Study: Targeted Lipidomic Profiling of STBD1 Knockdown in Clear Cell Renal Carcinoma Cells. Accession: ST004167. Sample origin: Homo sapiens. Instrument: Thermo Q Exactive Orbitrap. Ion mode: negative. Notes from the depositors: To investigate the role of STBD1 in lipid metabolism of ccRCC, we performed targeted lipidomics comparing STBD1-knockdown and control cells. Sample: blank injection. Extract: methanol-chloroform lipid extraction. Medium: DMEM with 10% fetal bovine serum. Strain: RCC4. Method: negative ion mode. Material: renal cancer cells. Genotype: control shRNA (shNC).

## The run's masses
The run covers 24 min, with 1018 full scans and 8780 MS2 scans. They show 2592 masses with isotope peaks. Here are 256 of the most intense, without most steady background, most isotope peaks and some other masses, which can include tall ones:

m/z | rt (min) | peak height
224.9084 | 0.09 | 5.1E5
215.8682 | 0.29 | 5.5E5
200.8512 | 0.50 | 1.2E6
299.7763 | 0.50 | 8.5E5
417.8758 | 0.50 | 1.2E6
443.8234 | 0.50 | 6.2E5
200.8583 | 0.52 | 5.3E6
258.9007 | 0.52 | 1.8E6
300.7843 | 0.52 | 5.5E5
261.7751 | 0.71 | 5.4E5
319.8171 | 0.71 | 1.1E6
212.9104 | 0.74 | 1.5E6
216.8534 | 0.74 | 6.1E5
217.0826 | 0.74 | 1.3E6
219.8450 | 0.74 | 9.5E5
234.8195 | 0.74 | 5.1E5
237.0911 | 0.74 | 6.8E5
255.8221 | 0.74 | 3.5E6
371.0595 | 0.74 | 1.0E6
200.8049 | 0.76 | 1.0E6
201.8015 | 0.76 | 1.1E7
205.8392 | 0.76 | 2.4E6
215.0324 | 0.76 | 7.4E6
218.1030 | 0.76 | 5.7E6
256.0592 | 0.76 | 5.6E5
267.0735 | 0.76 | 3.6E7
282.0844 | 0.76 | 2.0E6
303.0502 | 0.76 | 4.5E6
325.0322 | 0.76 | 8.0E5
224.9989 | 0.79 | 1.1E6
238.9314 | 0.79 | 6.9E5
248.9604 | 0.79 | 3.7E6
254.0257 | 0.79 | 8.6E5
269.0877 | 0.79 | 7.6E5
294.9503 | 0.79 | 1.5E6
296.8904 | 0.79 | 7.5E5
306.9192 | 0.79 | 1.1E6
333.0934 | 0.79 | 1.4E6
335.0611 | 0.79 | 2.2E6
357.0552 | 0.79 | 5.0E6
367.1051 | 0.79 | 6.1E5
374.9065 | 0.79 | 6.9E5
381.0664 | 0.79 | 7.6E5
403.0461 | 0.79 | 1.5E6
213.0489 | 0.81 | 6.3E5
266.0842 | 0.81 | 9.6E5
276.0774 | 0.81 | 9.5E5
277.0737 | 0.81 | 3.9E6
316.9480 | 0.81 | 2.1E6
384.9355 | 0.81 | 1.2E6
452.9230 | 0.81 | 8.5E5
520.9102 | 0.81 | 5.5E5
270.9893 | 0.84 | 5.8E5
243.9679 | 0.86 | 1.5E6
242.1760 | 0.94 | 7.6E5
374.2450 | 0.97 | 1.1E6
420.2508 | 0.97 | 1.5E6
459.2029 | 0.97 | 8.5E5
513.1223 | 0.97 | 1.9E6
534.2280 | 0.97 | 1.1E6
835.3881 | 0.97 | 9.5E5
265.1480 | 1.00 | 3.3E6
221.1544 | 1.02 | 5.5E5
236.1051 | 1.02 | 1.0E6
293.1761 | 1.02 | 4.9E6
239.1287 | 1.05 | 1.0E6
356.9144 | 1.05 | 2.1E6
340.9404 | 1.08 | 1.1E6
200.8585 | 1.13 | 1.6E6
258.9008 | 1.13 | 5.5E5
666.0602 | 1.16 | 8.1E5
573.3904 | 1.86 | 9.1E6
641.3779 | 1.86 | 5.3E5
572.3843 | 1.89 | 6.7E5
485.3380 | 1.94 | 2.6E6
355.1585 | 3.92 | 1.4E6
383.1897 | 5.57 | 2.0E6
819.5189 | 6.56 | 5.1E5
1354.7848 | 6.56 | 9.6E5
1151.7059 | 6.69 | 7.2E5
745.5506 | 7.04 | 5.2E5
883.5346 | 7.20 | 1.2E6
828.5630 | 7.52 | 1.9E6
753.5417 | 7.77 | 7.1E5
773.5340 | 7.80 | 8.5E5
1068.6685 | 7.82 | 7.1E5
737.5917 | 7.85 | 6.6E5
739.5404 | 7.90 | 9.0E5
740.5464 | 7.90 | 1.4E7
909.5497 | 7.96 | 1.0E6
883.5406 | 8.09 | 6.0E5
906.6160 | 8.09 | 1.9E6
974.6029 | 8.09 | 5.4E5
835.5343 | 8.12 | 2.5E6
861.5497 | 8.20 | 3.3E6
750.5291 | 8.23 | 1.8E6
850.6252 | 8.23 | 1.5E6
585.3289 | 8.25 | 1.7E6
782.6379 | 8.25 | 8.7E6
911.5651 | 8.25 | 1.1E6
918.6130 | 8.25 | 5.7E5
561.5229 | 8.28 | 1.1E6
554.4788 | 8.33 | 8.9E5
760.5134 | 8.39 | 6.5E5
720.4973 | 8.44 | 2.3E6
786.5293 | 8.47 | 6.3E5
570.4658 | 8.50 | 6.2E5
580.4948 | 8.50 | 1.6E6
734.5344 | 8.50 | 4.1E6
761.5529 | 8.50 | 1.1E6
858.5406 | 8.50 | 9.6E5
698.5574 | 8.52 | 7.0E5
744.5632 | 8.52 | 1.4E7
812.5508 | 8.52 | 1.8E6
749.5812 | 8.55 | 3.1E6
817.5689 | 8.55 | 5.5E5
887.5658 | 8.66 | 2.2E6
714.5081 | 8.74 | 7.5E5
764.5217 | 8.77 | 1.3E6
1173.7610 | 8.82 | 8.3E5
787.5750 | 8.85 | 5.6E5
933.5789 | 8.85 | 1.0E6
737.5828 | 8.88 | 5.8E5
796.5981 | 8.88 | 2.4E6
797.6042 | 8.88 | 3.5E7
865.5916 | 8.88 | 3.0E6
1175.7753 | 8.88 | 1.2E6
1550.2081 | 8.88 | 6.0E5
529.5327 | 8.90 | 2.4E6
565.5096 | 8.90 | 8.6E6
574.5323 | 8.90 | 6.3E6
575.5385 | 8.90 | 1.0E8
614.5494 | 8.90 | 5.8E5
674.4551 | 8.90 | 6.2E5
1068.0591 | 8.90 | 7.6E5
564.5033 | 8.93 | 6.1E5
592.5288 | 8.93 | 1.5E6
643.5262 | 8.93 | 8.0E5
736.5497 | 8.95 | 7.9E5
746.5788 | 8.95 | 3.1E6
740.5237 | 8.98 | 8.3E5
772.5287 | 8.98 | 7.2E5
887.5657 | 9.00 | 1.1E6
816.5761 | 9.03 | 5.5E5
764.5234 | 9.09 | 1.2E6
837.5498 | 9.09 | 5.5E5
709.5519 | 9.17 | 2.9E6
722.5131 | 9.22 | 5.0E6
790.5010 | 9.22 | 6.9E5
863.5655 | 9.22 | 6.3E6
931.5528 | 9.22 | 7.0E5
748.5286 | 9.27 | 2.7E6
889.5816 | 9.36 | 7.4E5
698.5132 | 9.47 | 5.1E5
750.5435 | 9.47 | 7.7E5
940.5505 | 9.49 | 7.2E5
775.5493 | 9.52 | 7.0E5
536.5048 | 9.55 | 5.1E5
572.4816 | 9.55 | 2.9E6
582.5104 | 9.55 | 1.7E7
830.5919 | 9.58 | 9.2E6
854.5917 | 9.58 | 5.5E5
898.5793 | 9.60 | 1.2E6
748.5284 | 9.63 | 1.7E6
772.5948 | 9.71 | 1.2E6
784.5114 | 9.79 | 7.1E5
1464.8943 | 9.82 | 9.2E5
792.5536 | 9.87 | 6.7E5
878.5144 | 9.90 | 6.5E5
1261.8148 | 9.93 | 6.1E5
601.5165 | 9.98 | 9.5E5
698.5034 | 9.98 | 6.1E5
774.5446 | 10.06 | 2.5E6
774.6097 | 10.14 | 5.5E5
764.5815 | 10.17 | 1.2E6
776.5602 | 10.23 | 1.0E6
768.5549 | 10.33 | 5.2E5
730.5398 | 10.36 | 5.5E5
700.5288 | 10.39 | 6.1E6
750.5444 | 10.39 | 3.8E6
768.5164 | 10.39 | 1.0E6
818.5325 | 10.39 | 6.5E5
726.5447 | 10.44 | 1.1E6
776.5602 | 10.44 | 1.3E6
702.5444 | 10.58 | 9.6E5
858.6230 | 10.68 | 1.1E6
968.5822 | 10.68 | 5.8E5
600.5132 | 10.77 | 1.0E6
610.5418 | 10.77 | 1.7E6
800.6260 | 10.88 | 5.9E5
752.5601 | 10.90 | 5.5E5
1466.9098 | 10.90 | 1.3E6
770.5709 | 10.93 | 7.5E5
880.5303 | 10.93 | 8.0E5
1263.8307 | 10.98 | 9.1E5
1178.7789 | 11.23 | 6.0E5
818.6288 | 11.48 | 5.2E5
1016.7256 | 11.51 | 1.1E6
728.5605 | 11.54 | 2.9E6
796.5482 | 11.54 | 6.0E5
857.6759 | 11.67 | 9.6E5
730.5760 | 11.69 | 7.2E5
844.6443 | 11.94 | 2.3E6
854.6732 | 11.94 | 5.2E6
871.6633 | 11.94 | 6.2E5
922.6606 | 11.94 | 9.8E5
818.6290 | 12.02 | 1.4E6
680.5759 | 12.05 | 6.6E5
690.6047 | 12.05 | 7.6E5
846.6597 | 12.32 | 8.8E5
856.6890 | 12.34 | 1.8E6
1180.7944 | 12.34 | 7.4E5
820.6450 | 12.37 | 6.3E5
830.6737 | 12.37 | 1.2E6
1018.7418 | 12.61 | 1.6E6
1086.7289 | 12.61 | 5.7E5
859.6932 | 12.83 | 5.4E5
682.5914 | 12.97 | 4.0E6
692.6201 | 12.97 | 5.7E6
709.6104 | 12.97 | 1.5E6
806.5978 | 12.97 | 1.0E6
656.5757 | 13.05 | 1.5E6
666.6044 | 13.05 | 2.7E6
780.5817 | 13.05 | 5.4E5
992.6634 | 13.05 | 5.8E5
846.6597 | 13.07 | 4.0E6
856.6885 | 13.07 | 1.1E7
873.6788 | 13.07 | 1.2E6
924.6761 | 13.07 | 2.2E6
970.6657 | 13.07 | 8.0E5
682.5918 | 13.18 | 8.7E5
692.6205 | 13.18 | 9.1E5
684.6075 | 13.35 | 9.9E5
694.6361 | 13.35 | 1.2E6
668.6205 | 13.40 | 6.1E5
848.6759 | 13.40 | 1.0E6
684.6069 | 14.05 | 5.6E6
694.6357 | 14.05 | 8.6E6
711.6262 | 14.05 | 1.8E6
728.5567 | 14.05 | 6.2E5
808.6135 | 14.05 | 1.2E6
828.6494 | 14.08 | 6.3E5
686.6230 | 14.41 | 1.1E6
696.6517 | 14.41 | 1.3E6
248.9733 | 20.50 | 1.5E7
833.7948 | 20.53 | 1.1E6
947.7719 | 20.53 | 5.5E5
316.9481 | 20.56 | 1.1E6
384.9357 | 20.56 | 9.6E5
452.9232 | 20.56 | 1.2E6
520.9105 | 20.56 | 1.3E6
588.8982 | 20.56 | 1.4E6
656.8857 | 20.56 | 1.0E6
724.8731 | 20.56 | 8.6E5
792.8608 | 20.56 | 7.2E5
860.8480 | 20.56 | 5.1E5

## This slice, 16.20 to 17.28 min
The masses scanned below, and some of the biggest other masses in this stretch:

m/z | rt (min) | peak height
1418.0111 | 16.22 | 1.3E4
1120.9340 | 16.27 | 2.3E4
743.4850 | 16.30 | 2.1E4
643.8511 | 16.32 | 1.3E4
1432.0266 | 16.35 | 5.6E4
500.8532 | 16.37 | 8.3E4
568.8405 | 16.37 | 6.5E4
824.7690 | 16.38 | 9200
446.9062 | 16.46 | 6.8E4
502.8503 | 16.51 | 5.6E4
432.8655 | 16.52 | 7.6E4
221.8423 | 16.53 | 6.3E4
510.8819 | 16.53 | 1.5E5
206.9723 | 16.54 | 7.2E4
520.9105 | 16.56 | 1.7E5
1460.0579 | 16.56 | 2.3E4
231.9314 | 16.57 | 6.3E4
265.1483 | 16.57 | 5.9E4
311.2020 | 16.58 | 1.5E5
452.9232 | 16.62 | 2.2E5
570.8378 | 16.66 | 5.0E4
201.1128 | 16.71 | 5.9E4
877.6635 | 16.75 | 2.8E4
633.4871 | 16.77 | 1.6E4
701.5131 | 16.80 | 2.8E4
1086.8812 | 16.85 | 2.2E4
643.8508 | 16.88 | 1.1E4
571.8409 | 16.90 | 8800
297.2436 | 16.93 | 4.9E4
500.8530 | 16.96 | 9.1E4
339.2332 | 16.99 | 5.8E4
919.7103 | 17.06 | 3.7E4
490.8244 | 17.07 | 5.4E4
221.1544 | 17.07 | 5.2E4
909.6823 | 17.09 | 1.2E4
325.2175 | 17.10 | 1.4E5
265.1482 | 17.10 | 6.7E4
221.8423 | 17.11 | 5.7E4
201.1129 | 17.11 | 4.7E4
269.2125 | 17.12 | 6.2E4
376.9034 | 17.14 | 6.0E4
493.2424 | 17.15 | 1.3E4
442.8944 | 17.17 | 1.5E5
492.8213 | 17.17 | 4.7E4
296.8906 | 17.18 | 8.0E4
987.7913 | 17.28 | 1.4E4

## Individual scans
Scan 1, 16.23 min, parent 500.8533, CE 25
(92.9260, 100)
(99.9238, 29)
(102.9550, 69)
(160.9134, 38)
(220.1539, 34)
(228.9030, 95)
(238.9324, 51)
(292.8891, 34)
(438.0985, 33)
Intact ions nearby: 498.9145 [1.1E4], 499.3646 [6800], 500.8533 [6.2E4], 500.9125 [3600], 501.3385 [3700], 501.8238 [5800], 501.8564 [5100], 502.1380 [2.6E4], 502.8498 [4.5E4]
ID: Reads as inorganic or metal-containing ion. Confidence 0.80.

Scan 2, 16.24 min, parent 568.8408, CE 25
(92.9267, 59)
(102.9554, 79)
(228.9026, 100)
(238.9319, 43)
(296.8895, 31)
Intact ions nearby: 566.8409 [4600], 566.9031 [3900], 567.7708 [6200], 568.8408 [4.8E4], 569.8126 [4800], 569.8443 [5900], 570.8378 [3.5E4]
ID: Reads as inorganic or metal-containing ion. Confidence 0.80.

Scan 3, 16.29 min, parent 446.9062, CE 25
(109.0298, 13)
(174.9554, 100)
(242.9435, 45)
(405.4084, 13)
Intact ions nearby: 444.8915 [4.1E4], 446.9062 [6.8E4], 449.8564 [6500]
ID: Reads as inorganic or metal-containing ion. Confidence 0.65.

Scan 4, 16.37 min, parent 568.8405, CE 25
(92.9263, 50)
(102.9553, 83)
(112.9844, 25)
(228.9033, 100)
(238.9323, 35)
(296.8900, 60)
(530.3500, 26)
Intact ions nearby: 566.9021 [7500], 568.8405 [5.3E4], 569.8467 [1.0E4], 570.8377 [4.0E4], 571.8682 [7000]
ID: Reads as inorganic or metal-containing ion. Confidence 0.80.

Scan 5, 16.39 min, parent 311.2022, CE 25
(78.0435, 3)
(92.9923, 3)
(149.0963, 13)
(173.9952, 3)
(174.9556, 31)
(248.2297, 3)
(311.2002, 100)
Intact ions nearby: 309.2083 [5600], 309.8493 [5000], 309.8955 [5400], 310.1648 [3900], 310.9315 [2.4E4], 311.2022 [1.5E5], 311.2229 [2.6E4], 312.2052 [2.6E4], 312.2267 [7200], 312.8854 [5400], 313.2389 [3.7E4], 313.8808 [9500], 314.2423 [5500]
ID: Best ion formula, uncertain: C21H27O2-.

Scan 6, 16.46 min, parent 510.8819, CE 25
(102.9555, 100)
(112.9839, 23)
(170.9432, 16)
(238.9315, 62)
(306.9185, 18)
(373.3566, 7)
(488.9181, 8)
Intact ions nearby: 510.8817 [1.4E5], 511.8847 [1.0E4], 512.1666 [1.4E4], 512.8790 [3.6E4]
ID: Reads as inorganic or metal-containing ion. Confidence 0.80.

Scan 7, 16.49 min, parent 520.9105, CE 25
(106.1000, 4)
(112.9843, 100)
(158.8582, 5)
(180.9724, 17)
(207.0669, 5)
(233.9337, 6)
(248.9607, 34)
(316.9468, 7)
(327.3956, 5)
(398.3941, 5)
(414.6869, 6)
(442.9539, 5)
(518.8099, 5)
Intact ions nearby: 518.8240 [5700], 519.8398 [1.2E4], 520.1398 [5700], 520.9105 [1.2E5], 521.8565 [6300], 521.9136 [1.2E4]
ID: Reads as inorganic or metal-containing ion. Confidence 0.80.

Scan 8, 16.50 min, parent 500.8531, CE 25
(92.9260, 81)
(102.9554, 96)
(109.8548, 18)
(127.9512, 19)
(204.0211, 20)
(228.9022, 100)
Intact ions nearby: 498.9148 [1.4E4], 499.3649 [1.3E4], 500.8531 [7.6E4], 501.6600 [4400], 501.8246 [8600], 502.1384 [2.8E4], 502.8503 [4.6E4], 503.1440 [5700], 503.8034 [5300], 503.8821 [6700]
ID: Reads as inorganic or metal-containing ion. Confidence 0.80.

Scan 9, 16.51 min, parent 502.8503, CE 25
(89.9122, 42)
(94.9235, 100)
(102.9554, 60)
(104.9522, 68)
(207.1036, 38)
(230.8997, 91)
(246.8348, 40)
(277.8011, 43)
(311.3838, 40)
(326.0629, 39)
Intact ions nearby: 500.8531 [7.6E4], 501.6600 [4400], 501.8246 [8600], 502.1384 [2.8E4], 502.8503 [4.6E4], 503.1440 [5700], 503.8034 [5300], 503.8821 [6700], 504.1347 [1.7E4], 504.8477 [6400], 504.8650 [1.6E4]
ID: Reads as inorganic or metal-containing ion. Confidence 0.65.

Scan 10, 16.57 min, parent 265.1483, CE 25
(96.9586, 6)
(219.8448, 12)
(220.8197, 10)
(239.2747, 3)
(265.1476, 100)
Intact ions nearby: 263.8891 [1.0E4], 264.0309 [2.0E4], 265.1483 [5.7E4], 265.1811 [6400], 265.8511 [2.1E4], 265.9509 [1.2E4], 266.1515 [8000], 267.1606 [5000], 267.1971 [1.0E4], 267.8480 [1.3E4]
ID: Reads as inorganic or metal-containing ion. A better scan would help confirm this. Confidence 0.78.

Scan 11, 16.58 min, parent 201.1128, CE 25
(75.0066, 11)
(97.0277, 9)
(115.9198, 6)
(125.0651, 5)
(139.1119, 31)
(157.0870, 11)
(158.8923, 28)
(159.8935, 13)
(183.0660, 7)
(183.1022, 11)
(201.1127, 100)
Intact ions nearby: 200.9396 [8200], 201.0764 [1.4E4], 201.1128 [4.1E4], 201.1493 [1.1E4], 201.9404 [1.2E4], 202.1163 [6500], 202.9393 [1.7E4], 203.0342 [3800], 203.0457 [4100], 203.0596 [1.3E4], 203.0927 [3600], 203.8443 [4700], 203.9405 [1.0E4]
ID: Best ion formula, uncertain: C10H17O4-. A better scan would help confirm this.

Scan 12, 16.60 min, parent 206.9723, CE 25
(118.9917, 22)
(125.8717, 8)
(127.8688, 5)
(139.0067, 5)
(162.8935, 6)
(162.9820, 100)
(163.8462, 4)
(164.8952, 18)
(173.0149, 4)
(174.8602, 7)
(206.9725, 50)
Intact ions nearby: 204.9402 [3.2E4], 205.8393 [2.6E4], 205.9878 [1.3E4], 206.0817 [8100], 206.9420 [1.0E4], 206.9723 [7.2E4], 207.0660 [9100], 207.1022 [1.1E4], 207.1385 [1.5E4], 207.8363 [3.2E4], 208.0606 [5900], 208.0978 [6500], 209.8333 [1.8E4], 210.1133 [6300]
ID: Reads as inorganic or metal-containing ion. Confidence 0.80.

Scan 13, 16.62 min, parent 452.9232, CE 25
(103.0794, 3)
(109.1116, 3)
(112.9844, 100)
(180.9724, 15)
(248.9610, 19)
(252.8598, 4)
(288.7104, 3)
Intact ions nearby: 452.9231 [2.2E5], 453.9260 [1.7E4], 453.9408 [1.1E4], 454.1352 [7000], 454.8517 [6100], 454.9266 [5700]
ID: Reads as inorganic or metal-containing ion. Confidence 0.80.

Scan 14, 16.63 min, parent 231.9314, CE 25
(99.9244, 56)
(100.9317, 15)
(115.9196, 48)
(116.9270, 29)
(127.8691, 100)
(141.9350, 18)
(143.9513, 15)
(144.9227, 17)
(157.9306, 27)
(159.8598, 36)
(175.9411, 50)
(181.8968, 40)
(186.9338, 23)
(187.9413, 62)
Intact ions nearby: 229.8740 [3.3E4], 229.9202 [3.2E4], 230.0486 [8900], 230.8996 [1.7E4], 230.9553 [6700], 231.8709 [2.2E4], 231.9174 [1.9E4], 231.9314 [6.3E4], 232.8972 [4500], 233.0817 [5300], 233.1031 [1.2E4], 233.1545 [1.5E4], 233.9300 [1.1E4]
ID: Reads as inorganic or metal-containing ion. Confidence 0.80.

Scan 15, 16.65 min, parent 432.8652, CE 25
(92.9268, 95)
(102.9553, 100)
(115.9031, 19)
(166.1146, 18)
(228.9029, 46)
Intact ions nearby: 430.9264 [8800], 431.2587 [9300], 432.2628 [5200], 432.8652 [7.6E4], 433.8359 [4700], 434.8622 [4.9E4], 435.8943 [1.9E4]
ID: Reads as inorganic or metal-containing ion. Confidence 0.80.

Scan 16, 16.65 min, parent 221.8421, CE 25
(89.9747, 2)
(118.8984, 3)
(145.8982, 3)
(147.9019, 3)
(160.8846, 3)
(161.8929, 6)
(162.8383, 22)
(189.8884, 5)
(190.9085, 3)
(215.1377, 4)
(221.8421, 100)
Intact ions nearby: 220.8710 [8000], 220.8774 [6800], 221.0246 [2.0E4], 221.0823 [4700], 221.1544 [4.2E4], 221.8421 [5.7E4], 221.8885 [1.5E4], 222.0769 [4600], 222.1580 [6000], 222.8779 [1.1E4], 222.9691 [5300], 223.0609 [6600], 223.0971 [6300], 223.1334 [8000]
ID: Reads as inorganic or metal-containing ion. Confidence 0.80.

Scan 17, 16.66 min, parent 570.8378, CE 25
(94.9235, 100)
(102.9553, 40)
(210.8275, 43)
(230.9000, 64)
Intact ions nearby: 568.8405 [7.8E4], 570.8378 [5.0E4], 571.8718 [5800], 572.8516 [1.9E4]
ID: Reads as inorganic or metal-containing ion. Confidence 0.80.

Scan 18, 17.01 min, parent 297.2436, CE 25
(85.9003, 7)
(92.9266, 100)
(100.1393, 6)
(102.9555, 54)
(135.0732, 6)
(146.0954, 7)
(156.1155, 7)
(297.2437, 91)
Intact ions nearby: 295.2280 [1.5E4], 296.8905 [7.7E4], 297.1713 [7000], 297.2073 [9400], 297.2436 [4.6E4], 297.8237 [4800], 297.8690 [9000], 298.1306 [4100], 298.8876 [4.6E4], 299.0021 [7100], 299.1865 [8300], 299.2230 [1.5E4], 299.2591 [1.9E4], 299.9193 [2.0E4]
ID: Best ion formula, uncertain: C18H33O3-. Much of the strong signal is not assigned to this ion. The spectrum may be mixed.

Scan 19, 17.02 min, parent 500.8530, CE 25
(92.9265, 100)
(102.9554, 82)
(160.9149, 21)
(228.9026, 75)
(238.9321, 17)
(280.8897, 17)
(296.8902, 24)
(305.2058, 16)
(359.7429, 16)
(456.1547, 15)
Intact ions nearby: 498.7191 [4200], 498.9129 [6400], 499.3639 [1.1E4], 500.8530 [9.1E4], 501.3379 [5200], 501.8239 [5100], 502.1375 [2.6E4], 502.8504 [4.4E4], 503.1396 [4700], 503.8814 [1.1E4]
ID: Reads as inorganic or metal-containing ion. Confidence 0.80.

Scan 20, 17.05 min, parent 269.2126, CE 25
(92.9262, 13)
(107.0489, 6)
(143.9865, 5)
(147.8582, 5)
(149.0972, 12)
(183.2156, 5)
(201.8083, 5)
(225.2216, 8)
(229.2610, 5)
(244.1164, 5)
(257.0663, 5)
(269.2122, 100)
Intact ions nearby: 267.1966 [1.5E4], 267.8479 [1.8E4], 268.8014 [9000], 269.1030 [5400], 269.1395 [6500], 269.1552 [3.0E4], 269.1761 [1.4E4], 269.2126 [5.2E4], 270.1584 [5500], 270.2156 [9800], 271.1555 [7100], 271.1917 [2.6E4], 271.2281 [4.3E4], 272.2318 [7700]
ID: Best ion formula, uncertain: C16H29O3-. A better scan would help confirm this. The spectrum may be mixed.

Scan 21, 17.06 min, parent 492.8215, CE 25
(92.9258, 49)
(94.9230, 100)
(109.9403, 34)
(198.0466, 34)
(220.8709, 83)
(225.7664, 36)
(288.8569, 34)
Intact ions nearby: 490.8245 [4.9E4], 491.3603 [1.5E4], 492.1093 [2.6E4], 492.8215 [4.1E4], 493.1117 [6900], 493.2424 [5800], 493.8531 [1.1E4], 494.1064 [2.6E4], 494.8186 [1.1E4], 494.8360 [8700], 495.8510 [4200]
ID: Reads as inorganic or metal-containing ion. Confidence 0.65.

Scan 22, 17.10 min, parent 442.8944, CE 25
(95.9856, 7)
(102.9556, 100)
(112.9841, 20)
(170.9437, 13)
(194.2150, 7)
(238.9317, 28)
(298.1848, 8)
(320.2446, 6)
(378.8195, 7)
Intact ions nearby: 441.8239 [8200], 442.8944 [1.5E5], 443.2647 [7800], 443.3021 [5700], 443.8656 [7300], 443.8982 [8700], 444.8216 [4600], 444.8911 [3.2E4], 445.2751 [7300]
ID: Reads as inorganic or metal-containing ion. Confidence 0.80.

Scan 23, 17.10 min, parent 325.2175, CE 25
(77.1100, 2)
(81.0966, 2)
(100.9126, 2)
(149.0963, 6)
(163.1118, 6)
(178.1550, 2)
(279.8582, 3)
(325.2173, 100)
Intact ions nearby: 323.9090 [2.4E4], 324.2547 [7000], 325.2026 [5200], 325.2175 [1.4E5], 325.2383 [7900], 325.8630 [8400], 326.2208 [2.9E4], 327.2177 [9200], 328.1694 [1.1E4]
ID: C22H29O2-; most likely C22H30O2 as [M-H]-. No structure assigned. A better scan would help confirm this. Confidence 0.81.
Annotated peaks:
- 149.0963 C10H13O- loss of C12H16O
- 163.1118 C11H15O- loss of C11H14O
- 325.2173 precursor
Chance of each structure for C22H30O2 [M-H]-:
- CC(C)(C)c1ccc(O)c(CCc2cc(C(C)(C)C)ccc2O)c1: 0.06
- CC(C)(C)c1cccc(CCc2cccc(C(C)(C)C)c2O)c1O: 0.05
- Cc1cc(Cc2cc(C)cc(C(C)(C)C)c2O)c(O)c(C(C)C)c1: 0.03
- something else: 0.86

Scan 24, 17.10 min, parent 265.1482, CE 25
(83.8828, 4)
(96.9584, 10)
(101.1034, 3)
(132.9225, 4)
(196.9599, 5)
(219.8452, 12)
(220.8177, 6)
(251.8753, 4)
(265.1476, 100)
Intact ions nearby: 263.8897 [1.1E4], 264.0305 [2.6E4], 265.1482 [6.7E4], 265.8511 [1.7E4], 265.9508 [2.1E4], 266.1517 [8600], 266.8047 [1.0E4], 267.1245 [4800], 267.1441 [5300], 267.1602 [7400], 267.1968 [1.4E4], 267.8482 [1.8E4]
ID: Reads as inorganic or metal-containing ion. A better scan would help confirm this. Confidence 0.78.

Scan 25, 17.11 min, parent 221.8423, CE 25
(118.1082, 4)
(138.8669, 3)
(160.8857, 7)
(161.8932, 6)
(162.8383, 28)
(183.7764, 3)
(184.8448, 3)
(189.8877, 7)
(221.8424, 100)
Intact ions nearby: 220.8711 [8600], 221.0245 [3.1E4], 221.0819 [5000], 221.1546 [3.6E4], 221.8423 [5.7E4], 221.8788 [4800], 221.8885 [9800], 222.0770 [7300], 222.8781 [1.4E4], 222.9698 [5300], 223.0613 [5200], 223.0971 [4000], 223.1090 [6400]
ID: Reads as inorganic or metal-containing ion. Confidence 0.80.

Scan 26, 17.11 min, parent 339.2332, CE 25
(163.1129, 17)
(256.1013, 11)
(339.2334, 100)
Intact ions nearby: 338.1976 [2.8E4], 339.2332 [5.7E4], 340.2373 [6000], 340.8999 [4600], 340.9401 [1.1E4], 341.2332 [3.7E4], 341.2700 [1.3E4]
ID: C23H31O2-; most likely C23H32O2 as [M-H]-. No structure assigned. Confidence 0.86. Class: Benzene and substituted derivatives. A better scan would help confirm this.
Annotated peaks:
- 163.1129 C11H15O- loss of C12H16O
- 339.2334 precursor
Chance of each structure for C23H32O2 [M-H]-:
- 2,2`-Methylenebis(6-tert-butyl-p-cresol), Cc1cc(Cc2cc(C)cc(C(C)(C)C)c2O)c(O)c(C(C)(C)C)c1: 0.36
- Cc1ccc(Cc2ccc(C)c(C(C)(C)C)c2O)c(O)c1C(C)(C)C: 0.05
- Cc1cc(O)c(C(C)(C)C)cc1Cc1cc(C(C)(C)C)c(O)cc1C: 0.03
- something else: 0.56

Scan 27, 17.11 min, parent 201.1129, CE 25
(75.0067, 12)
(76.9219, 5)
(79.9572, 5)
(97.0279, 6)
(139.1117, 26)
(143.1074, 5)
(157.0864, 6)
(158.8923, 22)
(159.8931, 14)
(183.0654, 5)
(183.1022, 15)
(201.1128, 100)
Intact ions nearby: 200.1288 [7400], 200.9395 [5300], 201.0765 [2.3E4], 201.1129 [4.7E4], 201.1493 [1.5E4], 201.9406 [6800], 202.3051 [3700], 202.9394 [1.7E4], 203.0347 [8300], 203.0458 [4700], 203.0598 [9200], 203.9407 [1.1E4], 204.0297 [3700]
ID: Best ion formula, uncertain: C10H17O4-. A better scan would help confirm this.

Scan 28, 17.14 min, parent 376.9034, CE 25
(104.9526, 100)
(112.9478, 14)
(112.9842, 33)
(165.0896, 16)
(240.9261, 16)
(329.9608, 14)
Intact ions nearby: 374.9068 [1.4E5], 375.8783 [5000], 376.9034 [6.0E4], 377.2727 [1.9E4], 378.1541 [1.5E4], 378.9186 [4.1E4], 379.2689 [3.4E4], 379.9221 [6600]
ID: Reads as inorganic or metal-containing ion. Confidence 0.80.

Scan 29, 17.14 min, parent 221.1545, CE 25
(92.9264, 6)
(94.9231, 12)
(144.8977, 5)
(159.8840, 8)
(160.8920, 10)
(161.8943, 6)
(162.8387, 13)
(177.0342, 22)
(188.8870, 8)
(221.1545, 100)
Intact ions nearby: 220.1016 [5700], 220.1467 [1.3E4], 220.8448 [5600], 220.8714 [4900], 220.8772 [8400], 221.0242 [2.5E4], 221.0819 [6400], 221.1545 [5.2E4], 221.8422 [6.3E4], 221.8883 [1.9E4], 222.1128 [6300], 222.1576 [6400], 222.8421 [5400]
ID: Composition C14H21O2-; not identified further. Possibly formed in the source. The spectrum may be mixed.

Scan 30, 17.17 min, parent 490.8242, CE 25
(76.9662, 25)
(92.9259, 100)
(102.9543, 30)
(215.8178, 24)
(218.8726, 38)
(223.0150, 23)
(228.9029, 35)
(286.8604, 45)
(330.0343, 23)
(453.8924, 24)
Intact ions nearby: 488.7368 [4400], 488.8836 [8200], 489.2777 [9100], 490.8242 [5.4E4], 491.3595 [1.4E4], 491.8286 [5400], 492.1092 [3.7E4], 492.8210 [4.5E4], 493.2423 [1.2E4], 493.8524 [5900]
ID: Reads as inorganic or metal-containing ion. Confidence 0.80.

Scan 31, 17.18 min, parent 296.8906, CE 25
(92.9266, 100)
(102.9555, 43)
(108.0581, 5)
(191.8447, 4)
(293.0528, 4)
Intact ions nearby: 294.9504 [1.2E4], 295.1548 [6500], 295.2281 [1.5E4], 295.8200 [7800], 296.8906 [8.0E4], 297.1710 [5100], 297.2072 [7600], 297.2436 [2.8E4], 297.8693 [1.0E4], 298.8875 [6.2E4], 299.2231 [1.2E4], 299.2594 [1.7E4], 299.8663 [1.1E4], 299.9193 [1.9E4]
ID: Reads as salt cluster ion (C3H3O6Cl2Na4-). Confidence 0.94.

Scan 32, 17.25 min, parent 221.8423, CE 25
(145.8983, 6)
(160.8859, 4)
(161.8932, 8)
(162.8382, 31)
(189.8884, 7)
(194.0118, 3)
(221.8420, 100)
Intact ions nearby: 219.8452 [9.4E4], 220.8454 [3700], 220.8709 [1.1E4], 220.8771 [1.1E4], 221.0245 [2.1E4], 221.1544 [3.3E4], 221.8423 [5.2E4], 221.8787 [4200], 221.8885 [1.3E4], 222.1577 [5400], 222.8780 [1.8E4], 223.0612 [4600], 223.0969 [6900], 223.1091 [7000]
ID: Reads as inorganic or metal-containing ion. Confidence 0.80.

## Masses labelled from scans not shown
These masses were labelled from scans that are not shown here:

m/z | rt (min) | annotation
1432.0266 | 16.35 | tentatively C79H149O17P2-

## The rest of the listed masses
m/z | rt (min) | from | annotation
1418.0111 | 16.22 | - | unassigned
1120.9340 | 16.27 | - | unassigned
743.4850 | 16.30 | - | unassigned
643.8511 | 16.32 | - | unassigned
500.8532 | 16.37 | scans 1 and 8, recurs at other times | probably an inorganic or metal-containing ion (perhaps background, or a peak's tail)
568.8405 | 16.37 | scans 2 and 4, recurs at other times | probably an inorganic or metal-containing ion (perhaps background, or a peak's tail)
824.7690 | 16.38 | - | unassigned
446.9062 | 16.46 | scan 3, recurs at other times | probably an inorganic or metal-containing ion (perhaps background, or a peak's tail)
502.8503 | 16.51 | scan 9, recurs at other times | probably an inorganic or metal-containing ion (perhaps background, or a peak's tail)
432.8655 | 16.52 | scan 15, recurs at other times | probably an inorganic or metal-containing ion (perhaps background, or a peak's tail)
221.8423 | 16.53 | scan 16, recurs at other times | probably an inorganic or metal-containing ion (perhaps background, or a peak's tail)
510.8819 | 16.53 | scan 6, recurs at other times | probably an inorganic or metal-containing ion (perhaps background, or a peak's tail)
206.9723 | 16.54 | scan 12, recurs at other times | probably an inorganic or metal-containing ion (perhaps background, or a peak's tail)
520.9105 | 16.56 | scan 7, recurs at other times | probably an inorganic or metal-containing ion (perhaps background, or a peak's tail)
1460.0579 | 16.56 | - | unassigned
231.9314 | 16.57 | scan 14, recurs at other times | probably an inorganic or metal-containing ion (perhaps background, or a peak's tail)
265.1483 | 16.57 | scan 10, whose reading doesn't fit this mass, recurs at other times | unassigned (perhaps background, or a peak's tail)
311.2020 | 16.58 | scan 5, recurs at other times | tentatively C21H27O2- (perhaps background, or a peak's tail)
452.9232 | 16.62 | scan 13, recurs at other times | probably an inorganic or metal-containing ion (perhaps background, or a peak's tail)
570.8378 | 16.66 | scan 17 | probably an inorganic or metal-containing ion
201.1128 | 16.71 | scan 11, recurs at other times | tentatively C10H17O4- (perhaps background, or a peak's tail)
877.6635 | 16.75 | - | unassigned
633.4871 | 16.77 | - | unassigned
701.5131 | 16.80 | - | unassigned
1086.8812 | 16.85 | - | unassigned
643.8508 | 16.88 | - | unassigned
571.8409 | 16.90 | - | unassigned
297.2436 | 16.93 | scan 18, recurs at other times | tentatively C18H33O3- (the spectrum may be mixed) (perhaps background, or a peak's tail)
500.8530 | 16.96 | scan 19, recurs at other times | probably an inorganic or metal-containing ion (perhaps background, or a peak's tail)
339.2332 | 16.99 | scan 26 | probably C23H32O2 [M-H]-
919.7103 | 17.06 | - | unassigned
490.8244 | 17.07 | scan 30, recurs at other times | probably an inorganic or metal-containing ion (perhaps background, or a peak's tail)
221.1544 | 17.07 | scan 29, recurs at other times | probably C14H21O2- (the spectrum may be mixed) (perhaps background, or a peak's tail)
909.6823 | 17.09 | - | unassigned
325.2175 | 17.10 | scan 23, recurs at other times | probably C22H30O2 [M-H]- (perhaps background, or a peak's tail)
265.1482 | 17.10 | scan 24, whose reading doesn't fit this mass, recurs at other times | unassigned (perhaps background, or a peak's tail)
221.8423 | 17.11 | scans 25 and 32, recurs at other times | probably an inorganic or metal-containing ion (perhaps background, or a peak's tail)
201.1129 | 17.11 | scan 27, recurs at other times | tentatively C10H17O4- (perhaps background, or a peak's tail)
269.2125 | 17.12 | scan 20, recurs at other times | tentatively C16H29O3- (the spectrum may be mixed) (perhaps background, or a peak's tail)
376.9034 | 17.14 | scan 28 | probably an inorganic or metal-containing ion
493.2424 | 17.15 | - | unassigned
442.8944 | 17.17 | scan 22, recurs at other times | probably an inorganic or metal-containing ion (perhaps background, or a peak's tail)
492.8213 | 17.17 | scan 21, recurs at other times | probably an inorganic or metal-containing ion (perhaps background, or a peak's tail)
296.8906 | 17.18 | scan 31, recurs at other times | probably a salt cluster ion (perhaps background, or a peak's tail)
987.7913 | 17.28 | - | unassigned